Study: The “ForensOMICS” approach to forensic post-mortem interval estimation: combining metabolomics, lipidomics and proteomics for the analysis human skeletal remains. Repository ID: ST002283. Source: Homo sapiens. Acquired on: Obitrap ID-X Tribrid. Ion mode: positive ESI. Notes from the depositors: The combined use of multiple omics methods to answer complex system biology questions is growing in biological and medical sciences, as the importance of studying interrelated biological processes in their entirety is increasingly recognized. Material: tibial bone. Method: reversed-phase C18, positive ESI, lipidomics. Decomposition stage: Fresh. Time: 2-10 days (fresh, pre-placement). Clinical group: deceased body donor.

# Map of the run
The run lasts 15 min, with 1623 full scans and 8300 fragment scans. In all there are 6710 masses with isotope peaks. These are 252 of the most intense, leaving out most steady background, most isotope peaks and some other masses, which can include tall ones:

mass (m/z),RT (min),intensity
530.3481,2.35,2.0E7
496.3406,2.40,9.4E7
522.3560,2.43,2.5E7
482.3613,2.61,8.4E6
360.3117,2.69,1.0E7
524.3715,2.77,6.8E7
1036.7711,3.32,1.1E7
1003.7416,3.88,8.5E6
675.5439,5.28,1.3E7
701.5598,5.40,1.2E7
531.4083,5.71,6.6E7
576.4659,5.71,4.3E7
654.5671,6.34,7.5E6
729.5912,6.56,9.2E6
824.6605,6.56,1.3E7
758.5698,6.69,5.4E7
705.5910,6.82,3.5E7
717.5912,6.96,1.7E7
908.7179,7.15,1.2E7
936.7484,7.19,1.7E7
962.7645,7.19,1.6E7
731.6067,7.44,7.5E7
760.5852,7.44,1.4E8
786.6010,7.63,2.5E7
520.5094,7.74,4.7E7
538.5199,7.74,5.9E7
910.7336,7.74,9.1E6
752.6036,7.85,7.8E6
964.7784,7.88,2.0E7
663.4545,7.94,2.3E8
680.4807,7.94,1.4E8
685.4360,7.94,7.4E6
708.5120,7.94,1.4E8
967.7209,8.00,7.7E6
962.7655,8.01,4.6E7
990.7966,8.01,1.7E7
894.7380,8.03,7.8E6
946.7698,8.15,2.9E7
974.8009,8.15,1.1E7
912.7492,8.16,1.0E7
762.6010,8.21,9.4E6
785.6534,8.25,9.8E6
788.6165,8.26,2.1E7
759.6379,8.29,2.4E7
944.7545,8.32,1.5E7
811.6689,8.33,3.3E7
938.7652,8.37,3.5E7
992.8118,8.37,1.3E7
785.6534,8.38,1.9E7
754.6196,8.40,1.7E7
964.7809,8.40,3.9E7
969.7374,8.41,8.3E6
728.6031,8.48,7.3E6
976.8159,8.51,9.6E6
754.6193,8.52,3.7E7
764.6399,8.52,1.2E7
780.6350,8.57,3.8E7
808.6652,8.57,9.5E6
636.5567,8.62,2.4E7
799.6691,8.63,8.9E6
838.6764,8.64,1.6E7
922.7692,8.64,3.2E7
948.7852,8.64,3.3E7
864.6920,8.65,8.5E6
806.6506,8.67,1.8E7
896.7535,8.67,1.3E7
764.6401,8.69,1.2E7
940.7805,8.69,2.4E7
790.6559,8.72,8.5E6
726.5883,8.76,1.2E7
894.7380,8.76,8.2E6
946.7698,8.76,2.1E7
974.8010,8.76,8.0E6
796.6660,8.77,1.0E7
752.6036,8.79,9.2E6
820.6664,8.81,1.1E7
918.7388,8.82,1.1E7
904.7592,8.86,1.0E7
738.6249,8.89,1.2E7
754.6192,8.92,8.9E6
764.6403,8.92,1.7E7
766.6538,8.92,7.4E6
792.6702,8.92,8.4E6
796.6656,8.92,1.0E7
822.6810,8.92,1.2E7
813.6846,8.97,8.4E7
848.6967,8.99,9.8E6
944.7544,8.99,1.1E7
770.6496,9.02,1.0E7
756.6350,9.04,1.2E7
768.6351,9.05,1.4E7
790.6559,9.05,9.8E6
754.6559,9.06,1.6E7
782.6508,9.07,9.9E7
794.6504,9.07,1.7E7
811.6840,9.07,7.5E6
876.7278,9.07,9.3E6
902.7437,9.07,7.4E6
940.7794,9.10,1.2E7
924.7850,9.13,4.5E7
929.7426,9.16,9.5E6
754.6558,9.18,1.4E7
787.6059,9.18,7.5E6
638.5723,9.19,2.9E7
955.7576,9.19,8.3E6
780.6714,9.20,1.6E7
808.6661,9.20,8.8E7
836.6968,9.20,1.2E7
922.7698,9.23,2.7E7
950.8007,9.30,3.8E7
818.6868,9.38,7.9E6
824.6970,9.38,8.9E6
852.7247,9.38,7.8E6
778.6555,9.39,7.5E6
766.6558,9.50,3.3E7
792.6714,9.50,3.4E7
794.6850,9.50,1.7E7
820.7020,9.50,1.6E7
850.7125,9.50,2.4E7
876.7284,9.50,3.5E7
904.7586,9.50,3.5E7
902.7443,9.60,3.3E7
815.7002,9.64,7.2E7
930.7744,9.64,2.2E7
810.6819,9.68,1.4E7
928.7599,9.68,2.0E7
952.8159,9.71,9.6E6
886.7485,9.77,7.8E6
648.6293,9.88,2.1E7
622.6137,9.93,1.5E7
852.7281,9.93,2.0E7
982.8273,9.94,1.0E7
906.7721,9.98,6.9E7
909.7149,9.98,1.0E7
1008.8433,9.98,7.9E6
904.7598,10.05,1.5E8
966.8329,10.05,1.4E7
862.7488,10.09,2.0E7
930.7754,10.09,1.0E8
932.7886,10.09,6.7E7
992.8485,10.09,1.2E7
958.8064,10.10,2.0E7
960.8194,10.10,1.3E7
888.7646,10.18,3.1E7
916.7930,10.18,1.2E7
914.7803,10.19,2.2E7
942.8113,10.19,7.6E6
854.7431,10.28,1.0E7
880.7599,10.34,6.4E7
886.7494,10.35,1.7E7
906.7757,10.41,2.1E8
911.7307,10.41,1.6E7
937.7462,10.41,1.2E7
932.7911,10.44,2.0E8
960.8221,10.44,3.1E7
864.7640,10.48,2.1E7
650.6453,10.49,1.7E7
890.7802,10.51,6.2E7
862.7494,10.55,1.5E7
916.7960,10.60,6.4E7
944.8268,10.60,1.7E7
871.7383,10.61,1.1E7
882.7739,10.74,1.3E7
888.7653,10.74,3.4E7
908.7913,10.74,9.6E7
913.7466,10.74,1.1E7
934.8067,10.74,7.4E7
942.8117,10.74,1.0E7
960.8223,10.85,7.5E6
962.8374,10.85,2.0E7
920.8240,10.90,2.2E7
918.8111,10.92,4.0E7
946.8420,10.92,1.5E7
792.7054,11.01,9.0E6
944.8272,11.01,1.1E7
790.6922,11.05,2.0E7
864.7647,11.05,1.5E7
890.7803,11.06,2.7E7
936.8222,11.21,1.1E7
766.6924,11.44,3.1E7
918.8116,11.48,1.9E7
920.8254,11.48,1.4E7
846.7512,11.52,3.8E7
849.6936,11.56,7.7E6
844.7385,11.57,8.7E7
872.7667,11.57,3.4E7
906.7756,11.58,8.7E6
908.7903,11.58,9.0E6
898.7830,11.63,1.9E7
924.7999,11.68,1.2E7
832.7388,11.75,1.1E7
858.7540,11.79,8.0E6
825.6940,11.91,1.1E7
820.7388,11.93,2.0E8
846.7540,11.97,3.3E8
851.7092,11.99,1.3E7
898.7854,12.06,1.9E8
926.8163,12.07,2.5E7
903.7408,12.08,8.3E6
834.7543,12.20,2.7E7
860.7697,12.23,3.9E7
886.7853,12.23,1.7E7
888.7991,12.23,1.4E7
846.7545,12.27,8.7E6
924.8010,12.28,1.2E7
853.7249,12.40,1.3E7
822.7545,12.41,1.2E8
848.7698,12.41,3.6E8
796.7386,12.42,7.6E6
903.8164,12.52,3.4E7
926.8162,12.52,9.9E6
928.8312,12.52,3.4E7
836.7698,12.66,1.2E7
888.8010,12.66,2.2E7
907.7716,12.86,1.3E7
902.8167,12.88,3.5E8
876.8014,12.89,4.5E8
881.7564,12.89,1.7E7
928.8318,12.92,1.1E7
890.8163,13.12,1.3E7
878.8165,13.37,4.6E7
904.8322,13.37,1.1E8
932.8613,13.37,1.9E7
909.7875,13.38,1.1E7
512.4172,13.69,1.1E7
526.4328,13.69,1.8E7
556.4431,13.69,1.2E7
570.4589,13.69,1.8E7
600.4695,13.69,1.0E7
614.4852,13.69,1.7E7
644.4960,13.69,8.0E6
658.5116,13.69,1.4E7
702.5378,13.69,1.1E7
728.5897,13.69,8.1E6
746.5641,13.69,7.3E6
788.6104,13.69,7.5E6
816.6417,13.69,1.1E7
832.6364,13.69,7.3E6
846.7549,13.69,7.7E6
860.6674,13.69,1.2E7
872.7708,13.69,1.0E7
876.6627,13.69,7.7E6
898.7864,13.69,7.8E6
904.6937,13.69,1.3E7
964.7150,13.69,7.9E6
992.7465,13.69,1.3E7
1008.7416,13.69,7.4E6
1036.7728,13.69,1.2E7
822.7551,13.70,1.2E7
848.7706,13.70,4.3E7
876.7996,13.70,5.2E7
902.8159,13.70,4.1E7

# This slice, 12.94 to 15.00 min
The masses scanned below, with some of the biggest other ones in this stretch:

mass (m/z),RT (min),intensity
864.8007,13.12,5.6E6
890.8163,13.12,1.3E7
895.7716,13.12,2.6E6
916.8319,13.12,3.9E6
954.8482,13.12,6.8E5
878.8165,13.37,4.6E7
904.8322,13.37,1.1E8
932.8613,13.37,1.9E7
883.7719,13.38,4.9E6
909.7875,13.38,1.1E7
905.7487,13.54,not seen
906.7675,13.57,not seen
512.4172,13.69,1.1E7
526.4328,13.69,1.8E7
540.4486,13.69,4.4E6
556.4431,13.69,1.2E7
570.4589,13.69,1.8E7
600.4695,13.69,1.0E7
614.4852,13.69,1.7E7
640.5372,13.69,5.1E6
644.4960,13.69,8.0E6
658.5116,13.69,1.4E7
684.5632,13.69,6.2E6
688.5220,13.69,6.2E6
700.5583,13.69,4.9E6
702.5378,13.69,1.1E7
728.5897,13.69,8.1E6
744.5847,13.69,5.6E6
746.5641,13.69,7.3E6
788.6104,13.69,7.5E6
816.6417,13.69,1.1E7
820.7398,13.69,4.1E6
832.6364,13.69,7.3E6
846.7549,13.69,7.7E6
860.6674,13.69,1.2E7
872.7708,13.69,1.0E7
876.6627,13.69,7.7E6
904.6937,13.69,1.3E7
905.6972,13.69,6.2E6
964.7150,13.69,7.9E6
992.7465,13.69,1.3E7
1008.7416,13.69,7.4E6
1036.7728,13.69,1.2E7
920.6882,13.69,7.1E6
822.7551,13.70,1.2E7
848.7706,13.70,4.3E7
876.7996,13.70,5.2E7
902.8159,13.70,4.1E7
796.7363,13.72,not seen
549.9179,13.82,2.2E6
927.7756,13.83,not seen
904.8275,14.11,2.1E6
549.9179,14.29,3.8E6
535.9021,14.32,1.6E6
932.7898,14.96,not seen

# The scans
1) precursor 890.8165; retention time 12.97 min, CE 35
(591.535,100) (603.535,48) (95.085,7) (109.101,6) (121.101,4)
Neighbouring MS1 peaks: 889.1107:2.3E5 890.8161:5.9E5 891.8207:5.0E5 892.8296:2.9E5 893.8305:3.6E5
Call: Lipid: TG 53:2 (C56H104O6, [M+NH4]+).
Fragment ions: 603.535: C39H71O4+; 591.535: C38H71O4+; 109.101: C8H13+; 95.085: C7H11+

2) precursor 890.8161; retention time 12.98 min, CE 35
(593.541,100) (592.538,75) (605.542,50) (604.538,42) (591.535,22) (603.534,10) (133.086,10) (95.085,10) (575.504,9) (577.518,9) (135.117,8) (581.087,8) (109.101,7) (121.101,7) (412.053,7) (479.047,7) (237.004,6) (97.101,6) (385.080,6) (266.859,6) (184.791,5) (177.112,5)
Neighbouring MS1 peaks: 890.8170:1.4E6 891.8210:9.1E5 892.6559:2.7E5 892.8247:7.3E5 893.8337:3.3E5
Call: Level 3: TG 53:2 | C56H104O6 | [M+NH4]+. Only the total of carbons and double bonds is known.
Fragment ions: 603.534: C39H71O4+; 591.535: C38H71O4+; 577.518: C37H69O4+; 575.504: C37H67O4+; 135.117: C10H15+; 109.101: C8H13+; 97.101: C7H13+; 95.085: C7H11+

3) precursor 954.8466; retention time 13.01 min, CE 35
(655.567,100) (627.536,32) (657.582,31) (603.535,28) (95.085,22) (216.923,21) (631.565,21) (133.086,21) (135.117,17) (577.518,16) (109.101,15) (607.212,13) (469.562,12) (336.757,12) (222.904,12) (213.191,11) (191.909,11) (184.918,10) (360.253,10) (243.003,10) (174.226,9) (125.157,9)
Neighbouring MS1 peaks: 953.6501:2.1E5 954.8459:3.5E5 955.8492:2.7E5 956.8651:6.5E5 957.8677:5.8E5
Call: [M+NH4]+ of TG 58:5, C61H108O6 (rule-based lipid annotation).
Fragment ions: 657.582: C43H77O4+; 655.567: C43H75O4+; 631.565: C41H75O4+; 627.536: C41H71O4+; 603.535: C39H71O4+; 577.518: C37H69O4+; 360.253: C22H34NO3+; 135.117: C10H15+; 109.101: C8H13+; 95.085: C7H11+

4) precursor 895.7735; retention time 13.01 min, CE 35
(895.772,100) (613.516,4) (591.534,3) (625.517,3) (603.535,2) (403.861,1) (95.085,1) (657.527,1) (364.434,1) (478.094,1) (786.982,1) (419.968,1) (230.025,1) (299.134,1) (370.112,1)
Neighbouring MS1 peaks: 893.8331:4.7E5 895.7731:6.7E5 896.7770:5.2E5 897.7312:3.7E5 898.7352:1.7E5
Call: Elutes with scan 1, and the two masses fit one molecule, C56H104O6, as [M+NH4]+ there and [M+Na]+ here. That would make the ion C56H104NaO6+.
Fragment ions: 895.772: C56H104NaO6+ (precursor); 625.517: C39H70NaO4+; 603.535: C39H71O4+; 95.085: C7H11+

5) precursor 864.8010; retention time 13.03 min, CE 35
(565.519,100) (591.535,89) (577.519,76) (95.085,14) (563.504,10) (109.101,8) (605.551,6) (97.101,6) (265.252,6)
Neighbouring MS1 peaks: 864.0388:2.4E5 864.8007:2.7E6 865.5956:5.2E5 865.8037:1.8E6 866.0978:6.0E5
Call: [M+NH4]+ of TG 51:1, C54H102O6 (rule-based lipid annotation). Sum composition; the individual chains are not resolved.
Fragment ions: 605.551: C39H73O4+; 591.535: C38H71O4+; 577.519: C37H69O4+; 565.519: C36H69O4+; 563.504: C36H67O4+; 265.252: C18H33O+; 109.101: C8H13+; 97.101: C7H13+; 95.085: C7H11+

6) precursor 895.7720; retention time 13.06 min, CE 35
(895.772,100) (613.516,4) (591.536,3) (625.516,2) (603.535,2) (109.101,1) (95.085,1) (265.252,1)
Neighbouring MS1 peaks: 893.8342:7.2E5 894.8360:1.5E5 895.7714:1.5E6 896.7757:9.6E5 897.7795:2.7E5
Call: Appears at about the same time as scan 1, and the two masses fit one molecule, C56H104O6, as [M+NH4]+ there and [M+Na]+ here. The ion is then C56H104NaO6+.
Fragment ions: 895.772: C56H104NaO6+ (precursor); 625.516: C39H70NaO4+; 603.535: C39H71O4+; 591.536: C38H71O4+; 265.252: C18H33O+; 109.101: C8H13+; 95.085: C7H11+

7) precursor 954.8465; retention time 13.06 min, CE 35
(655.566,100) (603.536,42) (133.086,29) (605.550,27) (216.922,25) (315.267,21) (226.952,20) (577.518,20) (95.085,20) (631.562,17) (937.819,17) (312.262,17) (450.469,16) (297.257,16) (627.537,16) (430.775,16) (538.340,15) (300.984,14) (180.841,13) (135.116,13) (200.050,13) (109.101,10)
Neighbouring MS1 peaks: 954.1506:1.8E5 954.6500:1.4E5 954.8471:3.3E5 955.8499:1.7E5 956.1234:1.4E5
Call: Likely formula C61H108O6 ([M+NH4]+, ion C61H112NO6+). (p = 0.97). Likely class: Glycerolipids.
Fragment ions: 937.819: C61H109O6+ (loss of NH3); 655.566: C43H75O4+; 631.562: C41H75O4+; 627.537: C41H71O4+; 605.550: C39H73O4+; 603.536: C39H71O4+; 577.518: C37H69O4+; 315.267: C22H35O+; 297.257: C22H33+; 135.116: C10H15+; 109.101: C8H13+; 95.085: C7H11+

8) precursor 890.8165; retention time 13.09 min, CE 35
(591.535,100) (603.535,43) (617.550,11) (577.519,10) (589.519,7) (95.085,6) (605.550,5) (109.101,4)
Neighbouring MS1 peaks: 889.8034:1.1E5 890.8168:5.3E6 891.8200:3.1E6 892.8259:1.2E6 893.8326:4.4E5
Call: [M+NH4]+ of TG 53:2, C56H104O6 (rule-based lipid annotation). Sum composition; the individual chains are not resolved.
Fragment ions: 617.550: C40H73O4+; 605.550: C39H73O4+; 603.535: C39H71O4+; 591.535: C38H71O4+; 589.519: C38H69O4+; 577.519: C37H69O4+; 109.101: C8H13+; 95.085: C7H11+

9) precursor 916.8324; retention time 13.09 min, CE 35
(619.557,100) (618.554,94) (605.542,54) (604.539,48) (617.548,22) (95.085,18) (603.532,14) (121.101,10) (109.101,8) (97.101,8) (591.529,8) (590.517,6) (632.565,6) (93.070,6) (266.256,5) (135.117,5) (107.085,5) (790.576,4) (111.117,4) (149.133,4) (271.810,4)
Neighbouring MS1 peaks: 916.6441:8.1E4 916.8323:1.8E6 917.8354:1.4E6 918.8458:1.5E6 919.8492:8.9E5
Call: triacylglycerol; TG 55:3; C58H106O6; [M+NH4]+.
Fragment ions: 617.548: C40H73O4+; 604.539: C39H72O4+•; 603.532: C39H71O4+; 590.517: C37H68NO4+; 149.133: C11H17+; 135.117: C10H15+; 111.117: C8H15+; 109.101: C8H13+; 107.085: C8H11+; 97.101: C7H13+; 95.085: C7H11+; 93.070: C7H9+

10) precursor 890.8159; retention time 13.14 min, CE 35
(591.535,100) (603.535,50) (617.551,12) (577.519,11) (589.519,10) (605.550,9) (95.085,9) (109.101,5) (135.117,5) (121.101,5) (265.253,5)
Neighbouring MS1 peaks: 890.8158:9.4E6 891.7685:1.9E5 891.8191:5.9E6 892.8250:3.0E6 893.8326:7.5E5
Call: Lipid: TG 53:2 (C56H104O6, [M+NH4]+). Sum composition; the individual chains are not resolved.
Fragment ions: 617.551: C40H73O4+; 605.550: C39H73O4+; 603.535: C39H71O4+; 591.535: C38H71O4+; 589.519: C38H69O4+; 577.519: C37H69O4+; 265.253: C18H33O+; 135.117: C10H15+; 109.101: C8H13+; 95.085: C7H11+

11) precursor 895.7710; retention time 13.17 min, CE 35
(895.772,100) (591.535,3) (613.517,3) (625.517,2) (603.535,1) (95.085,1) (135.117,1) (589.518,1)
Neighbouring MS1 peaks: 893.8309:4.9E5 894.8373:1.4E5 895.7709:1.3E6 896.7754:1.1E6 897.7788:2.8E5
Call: This mass peaks at the same time as that of scan 1, and together they fit one molecule, C56H104O6, as [M+NH4]+ there and [M+Na]+ here. So this ion is probably C56H104NaO6+.
Fragment ions: 895.772: C56H104NaO6+ (precursor); 625.517: C39H70NaO4+; 135.117: C10H15+; 95.085: C7H11+

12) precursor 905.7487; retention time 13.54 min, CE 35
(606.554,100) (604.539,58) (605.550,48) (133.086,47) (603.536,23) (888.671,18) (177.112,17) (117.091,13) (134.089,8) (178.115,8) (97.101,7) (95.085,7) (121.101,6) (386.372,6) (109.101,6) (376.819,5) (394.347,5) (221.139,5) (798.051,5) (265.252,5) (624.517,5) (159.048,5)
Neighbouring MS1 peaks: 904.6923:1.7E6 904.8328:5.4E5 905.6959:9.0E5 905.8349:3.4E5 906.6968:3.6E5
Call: Best ion formula, uncertain: C55H101O9+. This ion alone may not settle the call. (p = 0.55).
Fragment ions: 605.550: C39H73O4+; 604.539: C39H72O4+•; 603.536: C39H71O4+; 265.252: C18H33O+; 117.091: C6H13O2+; 109.101: C8H13+; 97.101: C7H13+; 95.085: C7H11+

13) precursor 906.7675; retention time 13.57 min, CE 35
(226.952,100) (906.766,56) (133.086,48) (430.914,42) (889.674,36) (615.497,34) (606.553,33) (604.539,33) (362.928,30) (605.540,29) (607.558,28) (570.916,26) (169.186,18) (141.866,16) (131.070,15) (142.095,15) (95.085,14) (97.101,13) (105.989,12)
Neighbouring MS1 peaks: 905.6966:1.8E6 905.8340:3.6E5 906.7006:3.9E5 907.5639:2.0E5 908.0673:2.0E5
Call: By mass alone: 97.101 C7H13+, 95.085 C7H11+. No confident formula. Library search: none.

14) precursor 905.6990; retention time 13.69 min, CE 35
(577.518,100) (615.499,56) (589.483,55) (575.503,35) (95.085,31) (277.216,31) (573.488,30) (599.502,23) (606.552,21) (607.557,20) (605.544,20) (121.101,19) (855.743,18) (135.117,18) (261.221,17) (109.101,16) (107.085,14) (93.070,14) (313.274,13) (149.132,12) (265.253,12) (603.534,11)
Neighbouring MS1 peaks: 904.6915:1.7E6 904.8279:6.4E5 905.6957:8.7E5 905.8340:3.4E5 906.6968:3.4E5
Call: By mass alone: 149.132 C11H17+, 135.117 C10H15+, 109.101 C8H13+, 107.085 C8H11+, 95.085 C7H11+, 93.070 C7H9+. No confident formula. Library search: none.

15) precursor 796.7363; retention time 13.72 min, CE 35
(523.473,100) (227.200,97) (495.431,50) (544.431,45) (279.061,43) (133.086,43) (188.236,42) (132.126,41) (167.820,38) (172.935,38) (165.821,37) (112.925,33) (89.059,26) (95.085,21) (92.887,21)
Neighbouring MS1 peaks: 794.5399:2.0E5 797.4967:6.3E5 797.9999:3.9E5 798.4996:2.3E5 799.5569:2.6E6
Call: Best ion formula, uncertain: C49H98NO6+.

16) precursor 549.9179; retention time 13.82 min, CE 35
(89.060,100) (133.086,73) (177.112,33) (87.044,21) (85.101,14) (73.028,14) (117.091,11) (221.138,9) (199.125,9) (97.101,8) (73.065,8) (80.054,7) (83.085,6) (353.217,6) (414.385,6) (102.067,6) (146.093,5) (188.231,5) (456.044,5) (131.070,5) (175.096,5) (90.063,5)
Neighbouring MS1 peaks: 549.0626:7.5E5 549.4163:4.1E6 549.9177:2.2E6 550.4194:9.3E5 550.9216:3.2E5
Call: By mass alone: 117.091 C6H13O2+, 97.101 C7H13+, 89.060 C4H9O2+, 87.044 C4H7O2+, 85.101 C6H13+, 83.085 C6H11+, 73.028 C3H5O2+. Often a marker: 89.060 (polyethylene glycol unit); isomers are possible. No confident formula. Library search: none. The spectrum may be mixed.

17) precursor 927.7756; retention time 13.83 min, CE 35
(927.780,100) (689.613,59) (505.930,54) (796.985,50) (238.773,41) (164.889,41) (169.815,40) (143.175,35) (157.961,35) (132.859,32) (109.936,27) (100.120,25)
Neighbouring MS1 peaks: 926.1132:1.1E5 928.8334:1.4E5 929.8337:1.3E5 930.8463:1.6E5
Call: Ion formula C57H108KO6+; adduct and structure open. This ion alone may not settle the call.

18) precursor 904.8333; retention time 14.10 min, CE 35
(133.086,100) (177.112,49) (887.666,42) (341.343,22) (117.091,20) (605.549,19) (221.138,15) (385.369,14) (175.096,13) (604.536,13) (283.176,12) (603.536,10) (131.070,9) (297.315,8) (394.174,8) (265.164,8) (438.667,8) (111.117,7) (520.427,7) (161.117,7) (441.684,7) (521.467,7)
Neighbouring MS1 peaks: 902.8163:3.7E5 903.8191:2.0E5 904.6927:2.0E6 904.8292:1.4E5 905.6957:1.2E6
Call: Best ion formula, uncertain: C57H110NO6+. The spectrum may be mixed.
Fragment ions: 605.549: C39H73O4+; 603.536: C39H71O4+; 385.369: C27H47N+•; 341.343: C22H45O2+; 297.315: C20H41O+; 283.176: C15H25NO4+•; 265.164: C12H25O6+; 175.096: C8H15O4+; 161.117: C8H17O3+; 131.070: C6H11O3+; 117.091: C6H13O2+; 111.117: C8H15+

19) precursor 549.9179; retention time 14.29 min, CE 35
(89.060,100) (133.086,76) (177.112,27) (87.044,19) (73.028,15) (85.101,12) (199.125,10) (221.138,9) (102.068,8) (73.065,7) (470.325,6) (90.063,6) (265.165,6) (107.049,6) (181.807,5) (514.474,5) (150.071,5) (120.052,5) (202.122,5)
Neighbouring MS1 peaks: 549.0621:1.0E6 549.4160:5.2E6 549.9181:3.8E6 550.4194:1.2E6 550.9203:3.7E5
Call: By mass alone: 107.049 C7H7O+, 89.060 C4H9O2+, 87.044 C4H7O2+, 85.101 C6H13+, 73.028 C3H5O2+. Often a marker: 89.060 (polyethylene glycol unit); isomers are possible. No confident formula. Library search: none. The spectrum may be mixed.

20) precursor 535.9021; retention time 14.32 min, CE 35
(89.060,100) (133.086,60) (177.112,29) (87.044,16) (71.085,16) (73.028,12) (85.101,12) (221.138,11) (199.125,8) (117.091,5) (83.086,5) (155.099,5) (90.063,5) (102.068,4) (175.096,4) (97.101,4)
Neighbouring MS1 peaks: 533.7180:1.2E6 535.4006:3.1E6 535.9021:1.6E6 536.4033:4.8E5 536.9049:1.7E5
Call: By mass alone: 89.060 C4H9O2+, 87.044 C4H7O2+, 85.101 C6H13+, 73.028 C3H5O2+, 71.085 C5H11+. Often a marker: 89.060 (polyethylene glycol unit); isomers are possible. No confident formula. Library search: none. The spectrum may be mixed.

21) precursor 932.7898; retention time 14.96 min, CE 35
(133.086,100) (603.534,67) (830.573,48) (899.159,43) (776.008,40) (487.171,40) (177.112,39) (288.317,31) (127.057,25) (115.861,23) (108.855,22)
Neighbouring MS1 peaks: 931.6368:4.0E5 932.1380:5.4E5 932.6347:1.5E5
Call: Ion formula C57H106NO8+; adduct and structure open. A better scan would help confirm this.

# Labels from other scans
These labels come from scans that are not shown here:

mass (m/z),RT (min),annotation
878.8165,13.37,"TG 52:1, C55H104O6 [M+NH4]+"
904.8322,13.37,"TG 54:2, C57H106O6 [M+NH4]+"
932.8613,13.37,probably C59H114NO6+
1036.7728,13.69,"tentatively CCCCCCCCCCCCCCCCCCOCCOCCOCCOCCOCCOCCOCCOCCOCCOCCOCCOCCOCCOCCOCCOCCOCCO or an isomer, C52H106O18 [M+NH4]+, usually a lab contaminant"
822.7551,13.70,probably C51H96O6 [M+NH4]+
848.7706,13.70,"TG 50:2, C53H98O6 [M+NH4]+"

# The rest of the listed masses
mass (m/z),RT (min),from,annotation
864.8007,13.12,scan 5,"TG 51:1, C54H102O6 [M+NH4]+"
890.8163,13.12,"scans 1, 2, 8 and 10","TG 53:2, C56H104O6 [M+NH4]+"
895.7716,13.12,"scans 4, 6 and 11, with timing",probably [M+Na]+ of the molecule that gives 890.8163 (TG 53:2)
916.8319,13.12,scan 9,"TG 55:3, C58H106O6 [M+NH4]+"
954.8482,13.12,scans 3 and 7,"TG 58:5, C61H108O6 [M+NH4]+"
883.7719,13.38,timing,probably [M+Na]+ of the molecule that gives 878.8165 (TG 52:1)
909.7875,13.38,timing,probably [M+Na]+ of the molecule that gives 904.8322 (TG 54:2)
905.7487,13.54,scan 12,"tentatively C55H101O9+ (not in the survey scan, so doubtful)"
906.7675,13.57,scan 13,unknown
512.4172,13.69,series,"likely an ethoxylated polymer, in a series 44.026 Da apart in neutral mass"
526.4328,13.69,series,"likely an ethoxylated polymer, in a series 44.026 Da apart in neutral mass"
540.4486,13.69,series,"likely an ethoxylated polymer, in a series 44.026 Da apart in neutral mass"
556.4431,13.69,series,"likely an ethoxylated polymer, in a series 44.026 Da apart in neutral mass"
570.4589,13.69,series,"likely an ethoxylated polymer, in a series 44.026 Da apart in neutral mass"
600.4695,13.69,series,"likely an ethoxylated polymer, in a series 44.026 Da apart in neutral mass"
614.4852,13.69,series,"likely an ethoxylated polymer, in a series 44.026 Da apart in neutral mass"
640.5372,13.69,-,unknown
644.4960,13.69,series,"likely an ethoxylated polymer, in a series 44.026 Da apart in neutral mass"
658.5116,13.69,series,"likely an ethoxylated polymer, in a series 44.026 Da apart in neutral mass"
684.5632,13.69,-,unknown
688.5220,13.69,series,"likely an ethoxylated polymer, in a series 44.026 Da apart in neutral mass"
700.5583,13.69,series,"likely an ethoxylated polymer, in a series 44.026 Da apart in neutral mass"
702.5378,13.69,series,"likely an ethoxylated polymer, in a series 44.026 Da apart in neutral mass"
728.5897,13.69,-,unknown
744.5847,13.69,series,"likely an ethoxylated polymer, in a series 44.026 Da apart in neutral mass"
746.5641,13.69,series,"likely an ethoxylated polymer, in a series 44.026 Da apart in neutral mass"
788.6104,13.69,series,"likely an ethoxylated polymer, in a series 44.026 Da apart in neutral mass"
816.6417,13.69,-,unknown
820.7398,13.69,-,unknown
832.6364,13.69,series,"likely an ethoxylated polymer, in a series 44.026 Da apart in neutral mass"
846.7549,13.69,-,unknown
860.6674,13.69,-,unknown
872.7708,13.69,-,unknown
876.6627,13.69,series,"likely an ethoxylated polymer, in a series 44.026 Da apart in neutral mass"
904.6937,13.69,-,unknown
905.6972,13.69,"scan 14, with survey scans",probably an isotope peak of 904.6937
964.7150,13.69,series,"likely an ethoxylated polymer, in a series 44.026 Da apart in neutral mass"
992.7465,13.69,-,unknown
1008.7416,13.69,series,"likely an ethoxylated polymer, in a series 44.026 Da apart in neutral mass"
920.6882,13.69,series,"likely an ethoxylated polymer, in a series 44.026 Da apart in neutral mass"
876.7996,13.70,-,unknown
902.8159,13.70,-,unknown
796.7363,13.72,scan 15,"tentatively C49H98NO6+ (not in the survey scan, so doubtful)"
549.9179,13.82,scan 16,unknown
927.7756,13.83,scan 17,"probably C57H108KO6+ (not in the survey scan, so doubtful)"
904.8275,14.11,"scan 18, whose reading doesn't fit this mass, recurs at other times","unknown (perhaps background, or a peak's tail)"
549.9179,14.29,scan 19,unknown
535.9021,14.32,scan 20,unknown
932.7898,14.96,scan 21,"probably C57H106NO8+ (not in the survey scan, so doubtful)"

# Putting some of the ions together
- At 13.12 min, 2 masses probably come from one molecule, TG 53:2 (C56H104O6): 890.8163 [M+NH4]+ and 895.7716 [M+Na]+.
- At 13.37 min, 2 masses probably come from one molecule, TG 54:2 (C57H106O6): 904.8322 [M+NH4]+ and 909.7875 [M+Na]+.
- At 13.37 min, 2 masses probably come from one molecule, TG 52:1 (C55H104O6): 878.8165 [M+NH4]+ and 883.7719 [M+Na]+.